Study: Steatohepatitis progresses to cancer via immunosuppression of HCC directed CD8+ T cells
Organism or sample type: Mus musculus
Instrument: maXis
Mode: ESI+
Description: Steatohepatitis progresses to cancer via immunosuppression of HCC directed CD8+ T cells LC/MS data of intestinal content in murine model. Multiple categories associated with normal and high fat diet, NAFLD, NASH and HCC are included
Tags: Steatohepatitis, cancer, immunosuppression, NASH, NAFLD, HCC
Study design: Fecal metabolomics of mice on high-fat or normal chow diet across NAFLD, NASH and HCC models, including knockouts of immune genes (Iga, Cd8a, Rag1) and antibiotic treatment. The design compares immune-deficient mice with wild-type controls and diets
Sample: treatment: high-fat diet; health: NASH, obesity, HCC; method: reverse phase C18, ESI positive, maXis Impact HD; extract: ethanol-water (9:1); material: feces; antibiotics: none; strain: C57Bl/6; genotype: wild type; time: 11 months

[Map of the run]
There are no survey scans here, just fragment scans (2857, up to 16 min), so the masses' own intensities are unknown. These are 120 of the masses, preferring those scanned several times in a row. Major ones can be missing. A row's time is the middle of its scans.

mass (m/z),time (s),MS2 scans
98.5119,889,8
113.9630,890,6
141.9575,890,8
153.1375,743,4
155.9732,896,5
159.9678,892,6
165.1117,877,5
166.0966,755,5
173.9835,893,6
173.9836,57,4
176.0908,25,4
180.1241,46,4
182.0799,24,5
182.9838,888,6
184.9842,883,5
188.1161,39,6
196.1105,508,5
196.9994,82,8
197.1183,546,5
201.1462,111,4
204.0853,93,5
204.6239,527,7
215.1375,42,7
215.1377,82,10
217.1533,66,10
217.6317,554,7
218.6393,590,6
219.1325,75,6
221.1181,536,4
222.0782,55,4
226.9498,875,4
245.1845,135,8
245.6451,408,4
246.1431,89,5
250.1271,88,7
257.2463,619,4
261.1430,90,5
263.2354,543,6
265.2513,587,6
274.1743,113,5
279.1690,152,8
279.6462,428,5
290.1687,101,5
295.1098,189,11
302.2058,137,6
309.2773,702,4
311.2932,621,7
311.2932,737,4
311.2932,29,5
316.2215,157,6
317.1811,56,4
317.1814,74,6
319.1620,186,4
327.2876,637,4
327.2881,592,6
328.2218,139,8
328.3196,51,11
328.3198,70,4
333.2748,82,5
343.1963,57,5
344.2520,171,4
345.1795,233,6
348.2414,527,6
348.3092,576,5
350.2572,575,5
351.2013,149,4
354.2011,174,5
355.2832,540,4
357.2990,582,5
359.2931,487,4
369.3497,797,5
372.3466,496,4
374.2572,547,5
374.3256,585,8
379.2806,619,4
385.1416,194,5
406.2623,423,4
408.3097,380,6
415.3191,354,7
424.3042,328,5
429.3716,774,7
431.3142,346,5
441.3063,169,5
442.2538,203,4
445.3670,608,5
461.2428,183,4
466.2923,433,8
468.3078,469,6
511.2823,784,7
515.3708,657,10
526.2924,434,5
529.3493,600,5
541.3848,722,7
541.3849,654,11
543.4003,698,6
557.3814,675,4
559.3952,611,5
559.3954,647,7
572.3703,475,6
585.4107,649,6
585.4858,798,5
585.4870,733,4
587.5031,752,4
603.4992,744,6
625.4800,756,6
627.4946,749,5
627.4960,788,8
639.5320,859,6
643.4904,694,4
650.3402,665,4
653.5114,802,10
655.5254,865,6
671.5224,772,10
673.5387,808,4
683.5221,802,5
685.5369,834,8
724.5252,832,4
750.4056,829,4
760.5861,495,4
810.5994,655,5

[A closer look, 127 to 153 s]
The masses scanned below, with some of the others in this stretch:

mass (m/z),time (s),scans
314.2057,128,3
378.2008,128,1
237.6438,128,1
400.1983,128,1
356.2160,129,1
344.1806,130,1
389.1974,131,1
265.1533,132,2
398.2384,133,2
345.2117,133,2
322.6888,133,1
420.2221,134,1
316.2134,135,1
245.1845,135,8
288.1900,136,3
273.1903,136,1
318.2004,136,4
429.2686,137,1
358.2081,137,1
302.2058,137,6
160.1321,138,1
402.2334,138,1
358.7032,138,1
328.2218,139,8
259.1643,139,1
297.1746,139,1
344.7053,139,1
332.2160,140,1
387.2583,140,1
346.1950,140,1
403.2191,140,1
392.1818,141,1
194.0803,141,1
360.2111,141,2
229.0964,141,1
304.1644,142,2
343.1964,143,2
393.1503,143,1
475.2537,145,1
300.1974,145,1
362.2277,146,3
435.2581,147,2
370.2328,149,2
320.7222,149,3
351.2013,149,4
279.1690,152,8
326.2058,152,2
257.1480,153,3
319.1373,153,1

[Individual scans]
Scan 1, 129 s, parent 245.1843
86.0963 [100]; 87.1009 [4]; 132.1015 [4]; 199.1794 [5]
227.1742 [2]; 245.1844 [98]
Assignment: C12H25N2O3+; most likely C12H24N2O3 as [M+H]+. No structure assigned. Likely class: Carboxylic acids and derivatives.
Peak assignments: 86.0963 C5H12N+ loss of C7H13NO3; 132.1015 C6H14NO2+ loss of C6H11NO; 199.1794 C11H23N2O+ loss of CH2O2; 245.1844 precursor
Chance of each structure for C12H24N2O3 [M+H]+: Isoleucylisoleucine, CCC(C)C(N)C(=O)NC(C(=O)O)C(C)CC 0.06; Leucylleucine, CC(C)CC(N)C(=O)NC(CC(C)C)C(=O)O 0.05; H-Leu-Ile-OH, CCC(C)C(NC(=O)C(N)CC(C)C)C(=O)O 0.05; H-Ile-Leu-OH, CCC(C)C(N)C(=O)NC(CC(C)C)C(=O)O 0.04; something else 0.80

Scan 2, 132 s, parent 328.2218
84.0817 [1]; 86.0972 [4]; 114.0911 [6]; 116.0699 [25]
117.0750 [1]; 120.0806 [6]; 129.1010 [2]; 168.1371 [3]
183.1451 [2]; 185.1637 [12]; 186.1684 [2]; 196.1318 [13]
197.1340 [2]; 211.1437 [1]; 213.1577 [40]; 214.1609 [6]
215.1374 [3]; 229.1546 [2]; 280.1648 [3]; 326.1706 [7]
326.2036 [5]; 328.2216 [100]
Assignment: Tentatively Ile-Val-Pro, CCC(C)C(N)C(=O)NC(C(=O)N1CCCC1C(=O)O)C(C)C or a related isomer (C16H29N3O4, [M+H]+). Likely class: Carboxylic acids and derivatives.
Peak assignments: 86.0972 C5H12N+; 114.0911 C6H12NO+; 116.0699 C5H10NO2+; 120.0806 C8H10N+; 129.1010 C6H13N2O+ loss of C10H17NO3; 168.1371 C10H18NO+ loss of C6H12N2O3; 185.1637 C10H21N2O+ loss of C6H9NO3; 196.1318 C11H18NO2+ loss of C5H12N2O2; 213.1577 C11H21N2O2+ loss of C5H9NO2; 215.1374 C10H19N2O3+ loss of C6H11NO; 229.1546 C11H21N2O3+ loss of C5H9NO; 280.1648 C14H22N3O3+; 328.2216 precursor
Chance of each structure for C16H29N3O4 [M+H]+: Leu-Val-Pro, CC(C)CC(N)C(=O)NC(C(=O)N1CCCC1C(=O)O)C(C)C 0.06; Ile-Val-Pro, CCC(C)C(N)C(=O)NC(C(=O)N1CCCC1C(=O)O)C(C)C 0.06; something else 0.88

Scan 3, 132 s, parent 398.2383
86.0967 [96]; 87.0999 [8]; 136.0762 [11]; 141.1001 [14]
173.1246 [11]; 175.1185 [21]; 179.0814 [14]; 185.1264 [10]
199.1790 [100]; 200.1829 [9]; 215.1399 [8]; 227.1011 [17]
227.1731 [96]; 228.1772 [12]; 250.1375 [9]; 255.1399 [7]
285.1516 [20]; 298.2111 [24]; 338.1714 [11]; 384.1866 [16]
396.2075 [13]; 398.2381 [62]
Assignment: Low-mass fragments fit 86.0967 C5H12N+. Often a marker: 86.0967 (leucine or isoleucine immonium); isomers are possible.

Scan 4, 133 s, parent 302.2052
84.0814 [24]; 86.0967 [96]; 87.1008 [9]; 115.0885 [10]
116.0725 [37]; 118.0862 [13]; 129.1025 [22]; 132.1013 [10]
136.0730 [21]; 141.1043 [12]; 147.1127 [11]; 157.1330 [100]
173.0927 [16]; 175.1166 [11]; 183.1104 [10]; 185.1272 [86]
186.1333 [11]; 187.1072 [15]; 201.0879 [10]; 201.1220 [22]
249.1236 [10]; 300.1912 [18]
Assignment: C14H28N3O4+; most likely C14H27N3O4 as [M+H]+. No structure assigned.
Peak assignments: 84.0814 C5H10N+; 86.0967 C5H12N+; 118.0862 C5H12NO2+ loss of C9H16N2O2; 129.1025 C6H13N2O+ loss of C8H15NO3; 132.1013 C6H14NO2+ loss of C8H14N2O2; 147.1127 C6H15N2O2+ loss of C8H13NO2; 157.1330 C8H17N2O+ loss of C6H11NO3; 173.0927 C7H13N2O3+ loss of C7H15NO; 183.1104 C9H15N2O2+ loss of C5H13NO2; 185.1272 C9H17N2O2+ loss of C5H11NO2; 187.1072 C8H15N2O3+ loss of C6H13NO; 201.0879 C8H13N2O4+ loss of C6H15N; 201.1220 C9H17N2O3+ loss of C5H11NO
Chance of each structure for C14H27N3O4 [M+H]+: Ala-Ile-Val, CCC(C)C(NC(=O)C(C)N)C(=O)NC(C(=O)O)C(C)C 0.06; Ala-Leu-Val, CC(C)CC(NC(=O)C(C)N)C(=O)NC(C(=O)O)C(C)C 0.04; something else 0.90

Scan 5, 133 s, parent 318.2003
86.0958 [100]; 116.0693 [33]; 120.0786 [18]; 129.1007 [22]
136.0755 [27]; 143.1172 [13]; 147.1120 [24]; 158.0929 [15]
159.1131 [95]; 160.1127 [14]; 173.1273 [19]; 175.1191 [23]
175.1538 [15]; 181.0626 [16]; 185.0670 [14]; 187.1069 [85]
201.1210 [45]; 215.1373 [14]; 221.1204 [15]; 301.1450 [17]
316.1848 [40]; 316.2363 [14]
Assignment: C14H28N3O5+; most likely C14H27N3O5 as [M+H]+. No structure assigned. A better scan would help confirm this.
Peak assignments: 86.0958 C5H12N+; 116.0693 C5H10NO2+; 120.0786 C8H10N+; 129.1007 C6H13N2O+ loss of C8H15NO4; 136.0755 C8H10NO+; 143.1172 C7H15N2O+ loss of C7H13NO4; 147.1120 C6H15N2O2+ loss of C8H13NO3; 159.1131 C7H15N2O2+ loss of C7H13NO3; 160.1127 C11H14N+; 173.1273 C8H17N2O2+ loss of C6H11NO3; 187.1069 C8H15N2O3+ loss of C6H13NO2; 201.1210 C9H17N2O3+ loss of C5H11NO2; 215.1373 C10H19N2O3+ loss of C4H9NO2

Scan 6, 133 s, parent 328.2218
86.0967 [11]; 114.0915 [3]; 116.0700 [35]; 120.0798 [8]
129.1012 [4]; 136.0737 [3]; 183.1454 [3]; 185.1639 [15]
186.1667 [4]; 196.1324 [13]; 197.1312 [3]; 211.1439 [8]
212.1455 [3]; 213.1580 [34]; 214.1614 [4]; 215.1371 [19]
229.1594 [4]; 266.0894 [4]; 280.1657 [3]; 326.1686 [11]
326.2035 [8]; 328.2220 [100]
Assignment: Tentatively Ile-Val-Pro, CCC(C)C(N)C(=O)NC(C(=O)N1CCCC1C(=O)O)C(C)C or a related isomer (C16H29N3O4, [M+H]+).
Peak assignments: 86.0967 C5H12N+; 114.0915 C6H12NO+; 116.0700 C5H10NO2+; 120.0798 C8H10N+; 129.1012 C6H13N2O+ loss of C10H17NO3; 136.0737 C8H10NO+ loss of C8H20N2O3; 185.1639 C10H21N2O+ loss of C6H9NO3; 196.1324 C11H18NO2+ loss of C5H12N2O2; 197.1312 C15H17+; 211.1439 C11H19N2O2+ loss of C5H11NO2; 213.1580 C11H21N2O2+ loss of C5H9NO2; 215.1371 C10H19N2O3+ loss of C6H11NO; 280.1657 C14H22N3O3+; 328.2220 precursor
Chance of each structure for C16H29N3O4 [M+H]+: Leu-Val-Pro, CC(C)CC(N)C(=O)NC(C(=O)N1CCCC1C(=O)O)C(C)C 0.06; Ile-Val-Pro, CCC(C)C(N)C(=O)NC(C(=O)N1CCCC1C(=O)O)C(C)C 0.06; something else 0.88

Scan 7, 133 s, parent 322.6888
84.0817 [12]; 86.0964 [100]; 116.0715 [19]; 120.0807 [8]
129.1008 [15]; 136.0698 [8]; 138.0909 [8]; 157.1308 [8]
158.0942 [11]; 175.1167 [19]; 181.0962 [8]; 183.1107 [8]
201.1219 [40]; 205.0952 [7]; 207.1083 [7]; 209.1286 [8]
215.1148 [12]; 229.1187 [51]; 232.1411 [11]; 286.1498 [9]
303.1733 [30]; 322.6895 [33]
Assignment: Low-mass fragments fit 120.0807 C8H10N+, 116.0715 C5H10NO2+, 86.0964 C5H12N+, 84.0817 C5H10N+. Often a marker: 86.0964 (leucine or isoleucine immonium); isomers are possible.

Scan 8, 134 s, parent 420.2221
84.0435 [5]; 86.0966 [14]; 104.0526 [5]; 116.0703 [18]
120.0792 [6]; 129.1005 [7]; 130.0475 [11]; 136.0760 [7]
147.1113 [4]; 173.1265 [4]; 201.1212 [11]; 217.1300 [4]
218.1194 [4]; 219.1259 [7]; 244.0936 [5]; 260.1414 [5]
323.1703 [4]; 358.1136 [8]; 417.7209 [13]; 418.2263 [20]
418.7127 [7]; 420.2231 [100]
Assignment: C20H30N5O5+; most likely C20H29N5O5 as [M+H]+. No structure assigned. A better scan would help confirm this.
Peak assignments: 84.0435 C4H6NO+; 86.0966 C5H12N+; 116.0703 C5H10NO2+; 120.0792 C8H10N+; 136.0760 C8H10NO+; 147.1113 C6H15N2O2+; 323.1703 C15H23N4O4+ loss of C5H7NO; 420.2231 precursor
Chance of each structure for C20H29N5O5 [M+H]+: NC(N)=NCCCCC(=O)NC(Cc1ccc(O)cc1)C(=O)N1CCCC1C(=O)O (in silico) 0.16; something else 0.84

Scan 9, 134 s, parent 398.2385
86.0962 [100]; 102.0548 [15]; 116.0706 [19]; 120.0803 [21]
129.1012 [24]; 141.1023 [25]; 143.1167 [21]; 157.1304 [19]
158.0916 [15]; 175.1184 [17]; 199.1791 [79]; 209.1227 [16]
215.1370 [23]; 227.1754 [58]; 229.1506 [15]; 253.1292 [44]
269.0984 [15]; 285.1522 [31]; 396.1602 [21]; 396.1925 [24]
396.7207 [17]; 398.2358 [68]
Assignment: Low-mass fragments fit 116.0706 C5H10NO2+, 102.0548 C4H8NO2+, 86.0962 C5H12N+. Often a marker: 86.0962 (leucine or isoleucine immonium); isomers are possible.

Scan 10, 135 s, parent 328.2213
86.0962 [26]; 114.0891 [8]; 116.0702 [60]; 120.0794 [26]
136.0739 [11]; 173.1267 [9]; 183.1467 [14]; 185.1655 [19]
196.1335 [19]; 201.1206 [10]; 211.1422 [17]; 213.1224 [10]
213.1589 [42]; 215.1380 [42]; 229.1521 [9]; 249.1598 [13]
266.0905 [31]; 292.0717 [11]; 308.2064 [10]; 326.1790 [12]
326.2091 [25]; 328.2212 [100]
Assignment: Best ion formula, uncertain: C16H30N3O4+.
Peak assignments: 86.0962 C5H12N+; 114.0891 C6H12NO+; 116.0702 C5H10NO2+; 120.0794 C8H10N+; 136.0739 C8H10NO+ loss of C8H20N2O3; 173.1267 C8H17N2O2+ loss of C8H13NO2; 183.1467 C10H19N2O+ loss of C6H11NO3; 185.1655 C10H21N2O+ loss of C6H9NO3; 196.1335 C11H18NO2+ loss of C5H12N2O2; 201.1206 C9H17N2O3+ loss of C7H13NO; 211.1422 C11H19N2O2+ loss of C5H11NO2; 213.1224 C10H17N2O3+ loss of C6H13NO; 213.1589 C11H21N2O2+ loss of C5H9NO2; 215.1380 C10H19N2O3+ loss of C6H11NO; 229.1521 C11H21N2O3+ loss of C5H9NO; 249.1598 C14H21N2O2+; 328.2212 precursor
Chance of each structure for C16H29N3O4 [M+H]+: Ile-Val-Pro, CCC(C)C(N)C(=O)NC(C(=O)N1CCCC1C(=O)O)C(C)C 0.15; Leu-Val-Pro, CC(C)CC(N)C(=O)NC(C(=O)N1CCCC1C(=O)O)C(C)C 0.11; Val-Ile-Pro, CCC(C)C(NC(=O)C(N)C(C)C)C(=O)N1CCCC1C(=O)O 0.08; Val-Leu-Pro, CC(C)CC(NC(=O)C(N)C(C)C)C(=O)N1CCCC1C(=O)O 0.06; something else 0.60

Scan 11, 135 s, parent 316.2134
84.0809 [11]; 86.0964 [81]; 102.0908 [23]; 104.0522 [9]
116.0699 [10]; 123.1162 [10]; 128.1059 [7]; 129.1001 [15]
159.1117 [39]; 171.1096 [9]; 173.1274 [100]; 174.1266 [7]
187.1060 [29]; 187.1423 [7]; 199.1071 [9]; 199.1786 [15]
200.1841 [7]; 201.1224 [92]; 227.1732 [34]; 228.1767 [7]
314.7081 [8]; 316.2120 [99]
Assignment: Best ion formula, uncertain: C16H30NO5+. A better scan would help confirm this.

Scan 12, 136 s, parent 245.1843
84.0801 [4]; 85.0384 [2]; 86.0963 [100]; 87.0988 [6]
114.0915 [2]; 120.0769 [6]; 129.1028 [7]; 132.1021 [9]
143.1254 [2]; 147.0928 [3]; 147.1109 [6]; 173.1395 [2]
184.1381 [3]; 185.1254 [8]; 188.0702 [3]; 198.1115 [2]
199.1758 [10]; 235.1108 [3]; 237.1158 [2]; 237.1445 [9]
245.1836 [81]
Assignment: C12H25N2O3+; most likely C12H24N2O3 as [M+H]+. No structure assigned. Likely class: Carboxylic acids and derivatives.
Peak assignments: 84.0801 C5H10N+ loss of C7H15NO3; 86.0963 C5H12N+ loss of C7H13NO3; 129.1028 C6H13N2O+ loss of C6H12O2; 132.1021 C6H14NO2+ loss of C6H11NO; 147.1109 C6H15N2O2+ loss of C6H10O; 245.1836 precursor

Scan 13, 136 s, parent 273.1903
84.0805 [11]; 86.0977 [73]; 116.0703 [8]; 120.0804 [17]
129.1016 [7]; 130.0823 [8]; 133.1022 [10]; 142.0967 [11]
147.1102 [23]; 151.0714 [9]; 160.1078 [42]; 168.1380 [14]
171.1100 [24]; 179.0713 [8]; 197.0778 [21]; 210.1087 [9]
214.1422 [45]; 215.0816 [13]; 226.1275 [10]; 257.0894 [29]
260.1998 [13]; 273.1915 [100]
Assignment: C12H25N4O3+; most likely C12H24N4O3 as [M+H]+. No structure assigned. Likely class: Carboxylic acids and derivatives. A better scan would help confirm this.
Peak assignments: 84.0805 C5H10N+ loss of C7H15N3O3; 86.0977 C5H12N+ loss of C7H13N3O3; 116.0703 C5H10NO2+ loss of C7H15N3O; 120.0804 C8H10N+; 129.1016 C6H13N2O+ loss of C6H12N2O2; 133.1022 C10H13+; 142.0967 C6H12N3O+ loss of C6H13NO2; 160.1078 C6H14N3O2+ loss of C6H11NO; 168.1380 C10H18NO+ loss of C2H7N3O2; 214.1422 C11H20NO3+ loss of CH5N3; 273.1915 precursor
Chance of each structure for C12H24N4O3 [M+H]+: CCC(C)C(NC(=O)CCCCNC(=N)N)C(=O)O (in silico) 0.11; CC(C)CC(NC(=O)CCCCNC(=N)N)C(=O)O (in silico) 0.07; something else 0.82

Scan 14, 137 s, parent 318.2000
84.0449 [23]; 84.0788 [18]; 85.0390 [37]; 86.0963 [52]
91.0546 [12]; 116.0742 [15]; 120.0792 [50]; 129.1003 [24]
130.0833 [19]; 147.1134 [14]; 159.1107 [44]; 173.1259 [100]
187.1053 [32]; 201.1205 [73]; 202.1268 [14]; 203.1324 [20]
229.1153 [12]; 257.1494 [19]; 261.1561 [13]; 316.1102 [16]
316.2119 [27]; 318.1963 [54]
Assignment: Formula candidates: C14H28N3O5+ 0.21. Low-mass fragments fit 86.0963 C5H12N+, 85.0390 C3H5N2O+, 84.0788 C5H10N+, 84.0449 C4H6NO+. Often a marker: 86.0963 (leucine or isoleucine immonium), 84.0788 (lysine or pipecolate immonium), 84.0449 (glutamate or glutamine fragment); isomers are possible.

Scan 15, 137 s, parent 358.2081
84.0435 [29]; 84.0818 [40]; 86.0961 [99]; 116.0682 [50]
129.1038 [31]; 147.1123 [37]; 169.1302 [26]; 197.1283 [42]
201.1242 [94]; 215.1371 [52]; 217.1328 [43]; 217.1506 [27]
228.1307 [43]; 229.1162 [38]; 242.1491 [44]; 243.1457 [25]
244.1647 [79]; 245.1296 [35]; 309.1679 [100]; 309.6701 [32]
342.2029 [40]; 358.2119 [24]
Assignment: Low-mass fragments fit 86.0961 C5H12N+, 84.0818 C5H10N+. Often a marker: 86.0961 (leucine or isoleucine immonium), 84.0818 (lysine or pipecolate immonium); isomers are possible.

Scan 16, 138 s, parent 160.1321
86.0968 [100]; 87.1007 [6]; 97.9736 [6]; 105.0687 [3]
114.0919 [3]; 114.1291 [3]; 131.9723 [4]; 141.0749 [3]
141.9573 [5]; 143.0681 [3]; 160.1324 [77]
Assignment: Composition C8H18NO2+; not identified further. A better scan would help confirm this.
Peak assignments: 86.0968 C5H12N+ loss of C3H6O2; 160.1324 precursor

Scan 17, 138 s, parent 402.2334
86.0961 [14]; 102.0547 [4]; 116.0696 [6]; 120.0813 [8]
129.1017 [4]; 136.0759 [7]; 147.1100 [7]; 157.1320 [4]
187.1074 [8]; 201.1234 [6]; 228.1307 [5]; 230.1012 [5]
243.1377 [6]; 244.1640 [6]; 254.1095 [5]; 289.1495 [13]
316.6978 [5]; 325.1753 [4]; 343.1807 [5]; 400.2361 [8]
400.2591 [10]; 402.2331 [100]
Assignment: Low-mass fragments fit 116.0696 C5H10NO2+, 102.0547 C4H8NO2+, 86.0961 C5H12N+. Often a marker: 86.0961 (leucine or isoleucine immonium); isomers are possible.

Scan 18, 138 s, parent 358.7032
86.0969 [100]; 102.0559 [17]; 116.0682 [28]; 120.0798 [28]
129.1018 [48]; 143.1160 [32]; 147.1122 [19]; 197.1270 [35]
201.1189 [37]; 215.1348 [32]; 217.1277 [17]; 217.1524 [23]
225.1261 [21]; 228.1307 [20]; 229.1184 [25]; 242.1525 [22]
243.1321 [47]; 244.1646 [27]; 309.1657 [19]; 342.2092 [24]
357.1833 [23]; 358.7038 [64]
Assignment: Low-mass fragments fit 102.0559 C4H8NO2+, 86.0969 C5H12N+. Often a marker: 86.0969 (leucine or isoleucine immonium); isomers are possible.

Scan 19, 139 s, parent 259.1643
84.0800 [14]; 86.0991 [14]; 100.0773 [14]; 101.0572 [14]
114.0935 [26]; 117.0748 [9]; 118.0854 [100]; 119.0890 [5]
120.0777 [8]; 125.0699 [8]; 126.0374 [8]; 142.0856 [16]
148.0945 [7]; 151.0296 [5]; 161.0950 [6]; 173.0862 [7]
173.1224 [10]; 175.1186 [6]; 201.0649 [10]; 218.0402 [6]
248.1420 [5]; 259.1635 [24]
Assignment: C12H23N2O4+; most likely C12H22N2O4 as [M+H]+. No structure assigned. Likely class: Carboxylic acids and derivatives.
Peak assignments: 84.0800 C5H10N+ loss of C7H13NO4; 118.0854 C5H12NO2+ loss of C7H11NO2; 125.0699 C6H9N2O+ loss of C6H14O3; 142.0856 C7H12NO2+ loss of C5H11NO2; 148.0945 C6H14NO3+ loss of C6H9NO; 161.0950 C11H13O+; 259.1635 precursor
Chance of each structure for C12H22N2O4 [M+H]+: 2-[[(2S)-2-acetamido-3-methylbutanoyl]amino]pentanoic acid, CCCC(NC(=O)C(NC(C)=O)C(C)C)C(=O)O 0.05; CCCCC(=O)NCC(=O)NC(C(=O)O)C(C)C (in silico) 0.05; something else 0.90

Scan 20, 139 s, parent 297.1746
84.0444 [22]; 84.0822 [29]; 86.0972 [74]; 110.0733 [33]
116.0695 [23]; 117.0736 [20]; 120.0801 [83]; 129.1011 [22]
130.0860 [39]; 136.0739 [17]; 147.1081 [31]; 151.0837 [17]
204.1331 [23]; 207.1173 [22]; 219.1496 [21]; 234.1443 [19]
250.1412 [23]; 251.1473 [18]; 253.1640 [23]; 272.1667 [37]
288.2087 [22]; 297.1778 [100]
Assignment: Low-mass fragments fit 116.0695 C5H10NO2+, 86.0972 C5H12N+, 84.0822 C5H10N+, 84.0444 C4H6NO+. Often a marker: 86.0972 (leucine or isoleucine immonium), 84.0822 (lysine or pipecolate immonium), 84.0444 (glutamate or glutamine fragment); isomers are possible.

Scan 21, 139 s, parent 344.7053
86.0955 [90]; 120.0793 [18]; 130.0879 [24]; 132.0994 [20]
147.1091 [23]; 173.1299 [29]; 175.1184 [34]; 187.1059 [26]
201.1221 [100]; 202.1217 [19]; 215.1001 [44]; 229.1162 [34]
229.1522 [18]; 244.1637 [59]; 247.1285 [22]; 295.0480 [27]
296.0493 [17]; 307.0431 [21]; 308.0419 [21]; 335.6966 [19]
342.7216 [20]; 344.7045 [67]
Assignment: Low-mass fragments fit 86.0955 C5H12N+. Often a marker: 86.0955 (leucine or isoleucine immonium); isomers are possible.

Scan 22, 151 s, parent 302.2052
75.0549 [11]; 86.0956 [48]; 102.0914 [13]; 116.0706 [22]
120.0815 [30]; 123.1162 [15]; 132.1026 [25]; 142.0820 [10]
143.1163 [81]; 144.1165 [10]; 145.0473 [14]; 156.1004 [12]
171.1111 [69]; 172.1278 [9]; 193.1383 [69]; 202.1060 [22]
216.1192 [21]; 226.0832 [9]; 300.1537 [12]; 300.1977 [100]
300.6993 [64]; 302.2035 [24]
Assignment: C14H28N3O4+; most likely C14H27N3O4 as [M+H]+. No structure assigned.
Peak assignments: 75.0549 C2H7N2O+; 86.0956 C5H12N+; 102.0914 C5H12NO+; 116.0706 C5H10NO2+ loss of C9H18N2O2; 120.0815 C8H10N+; 123.1162 C9H15+ loss of C5H13N3O4; 132.1026 C6H14NO2+ loss of C8H14N2O2; 143.1163 C7H15N2O+ loss of C7H13NO3; 156.1004 C8H14NO2+ loss of C6H14N2O2; 171.1111 C8H15N2O2+ loss of C6H13NO2; 202.1060 C9H16NO4+ loss of C5H12N2; 302.2035 precursor

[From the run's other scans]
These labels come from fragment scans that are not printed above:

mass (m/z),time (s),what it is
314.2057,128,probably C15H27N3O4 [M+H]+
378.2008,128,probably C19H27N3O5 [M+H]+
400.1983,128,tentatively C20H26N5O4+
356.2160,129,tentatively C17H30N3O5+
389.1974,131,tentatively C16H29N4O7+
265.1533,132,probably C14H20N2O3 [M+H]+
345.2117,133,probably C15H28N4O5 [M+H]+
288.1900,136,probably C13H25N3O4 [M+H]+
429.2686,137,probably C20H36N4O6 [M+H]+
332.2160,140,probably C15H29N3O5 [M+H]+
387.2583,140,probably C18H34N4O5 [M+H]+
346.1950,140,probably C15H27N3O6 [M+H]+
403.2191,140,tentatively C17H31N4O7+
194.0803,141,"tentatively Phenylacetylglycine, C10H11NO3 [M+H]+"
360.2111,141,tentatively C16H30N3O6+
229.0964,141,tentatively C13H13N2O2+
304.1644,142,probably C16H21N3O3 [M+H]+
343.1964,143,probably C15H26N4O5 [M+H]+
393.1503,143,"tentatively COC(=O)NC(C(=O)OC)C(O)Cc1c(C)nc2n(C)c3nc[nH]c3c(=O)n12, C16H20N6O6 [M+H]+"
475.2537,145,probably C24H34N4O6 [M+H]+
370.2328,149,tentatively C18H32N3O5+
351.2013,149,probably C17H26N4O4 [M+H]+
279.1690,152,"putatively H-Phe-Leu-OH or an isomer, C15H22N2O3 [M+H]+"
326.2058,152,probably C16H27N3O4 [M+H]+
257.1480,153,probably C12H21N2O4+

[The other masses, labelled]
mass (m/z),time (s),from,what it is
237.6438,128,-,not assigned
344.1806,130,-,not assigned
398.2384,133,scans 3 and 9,not assigned
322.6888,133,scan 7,not assigned
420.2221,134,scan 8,probably C20H29N5O5 [M+H]+
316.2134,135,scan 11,tentatively C16H30NO5+
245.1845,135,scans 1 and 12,probably C12H24N2O3 [M+H]+
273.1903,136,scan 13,probably C12H24N4O3 [M+H]+
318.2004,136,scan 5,probably C14H27N3O5 [M+H]+
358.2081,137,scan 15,not assigned
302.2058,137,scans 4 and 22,probably C14H27N3O4 [M+H]+
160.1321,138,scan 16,probably C8H18NO2+
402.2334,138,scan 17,not assigned
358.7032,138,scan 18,not assigned
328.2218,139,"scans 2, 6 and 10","tentatively Ile-Val-Pro or an isomer, C16H29N3O4 [M+H]+"
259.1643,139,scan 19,probably C12H22N2O4 [M+H]+
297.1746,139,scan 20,not assigned
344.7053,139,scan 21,not assigned
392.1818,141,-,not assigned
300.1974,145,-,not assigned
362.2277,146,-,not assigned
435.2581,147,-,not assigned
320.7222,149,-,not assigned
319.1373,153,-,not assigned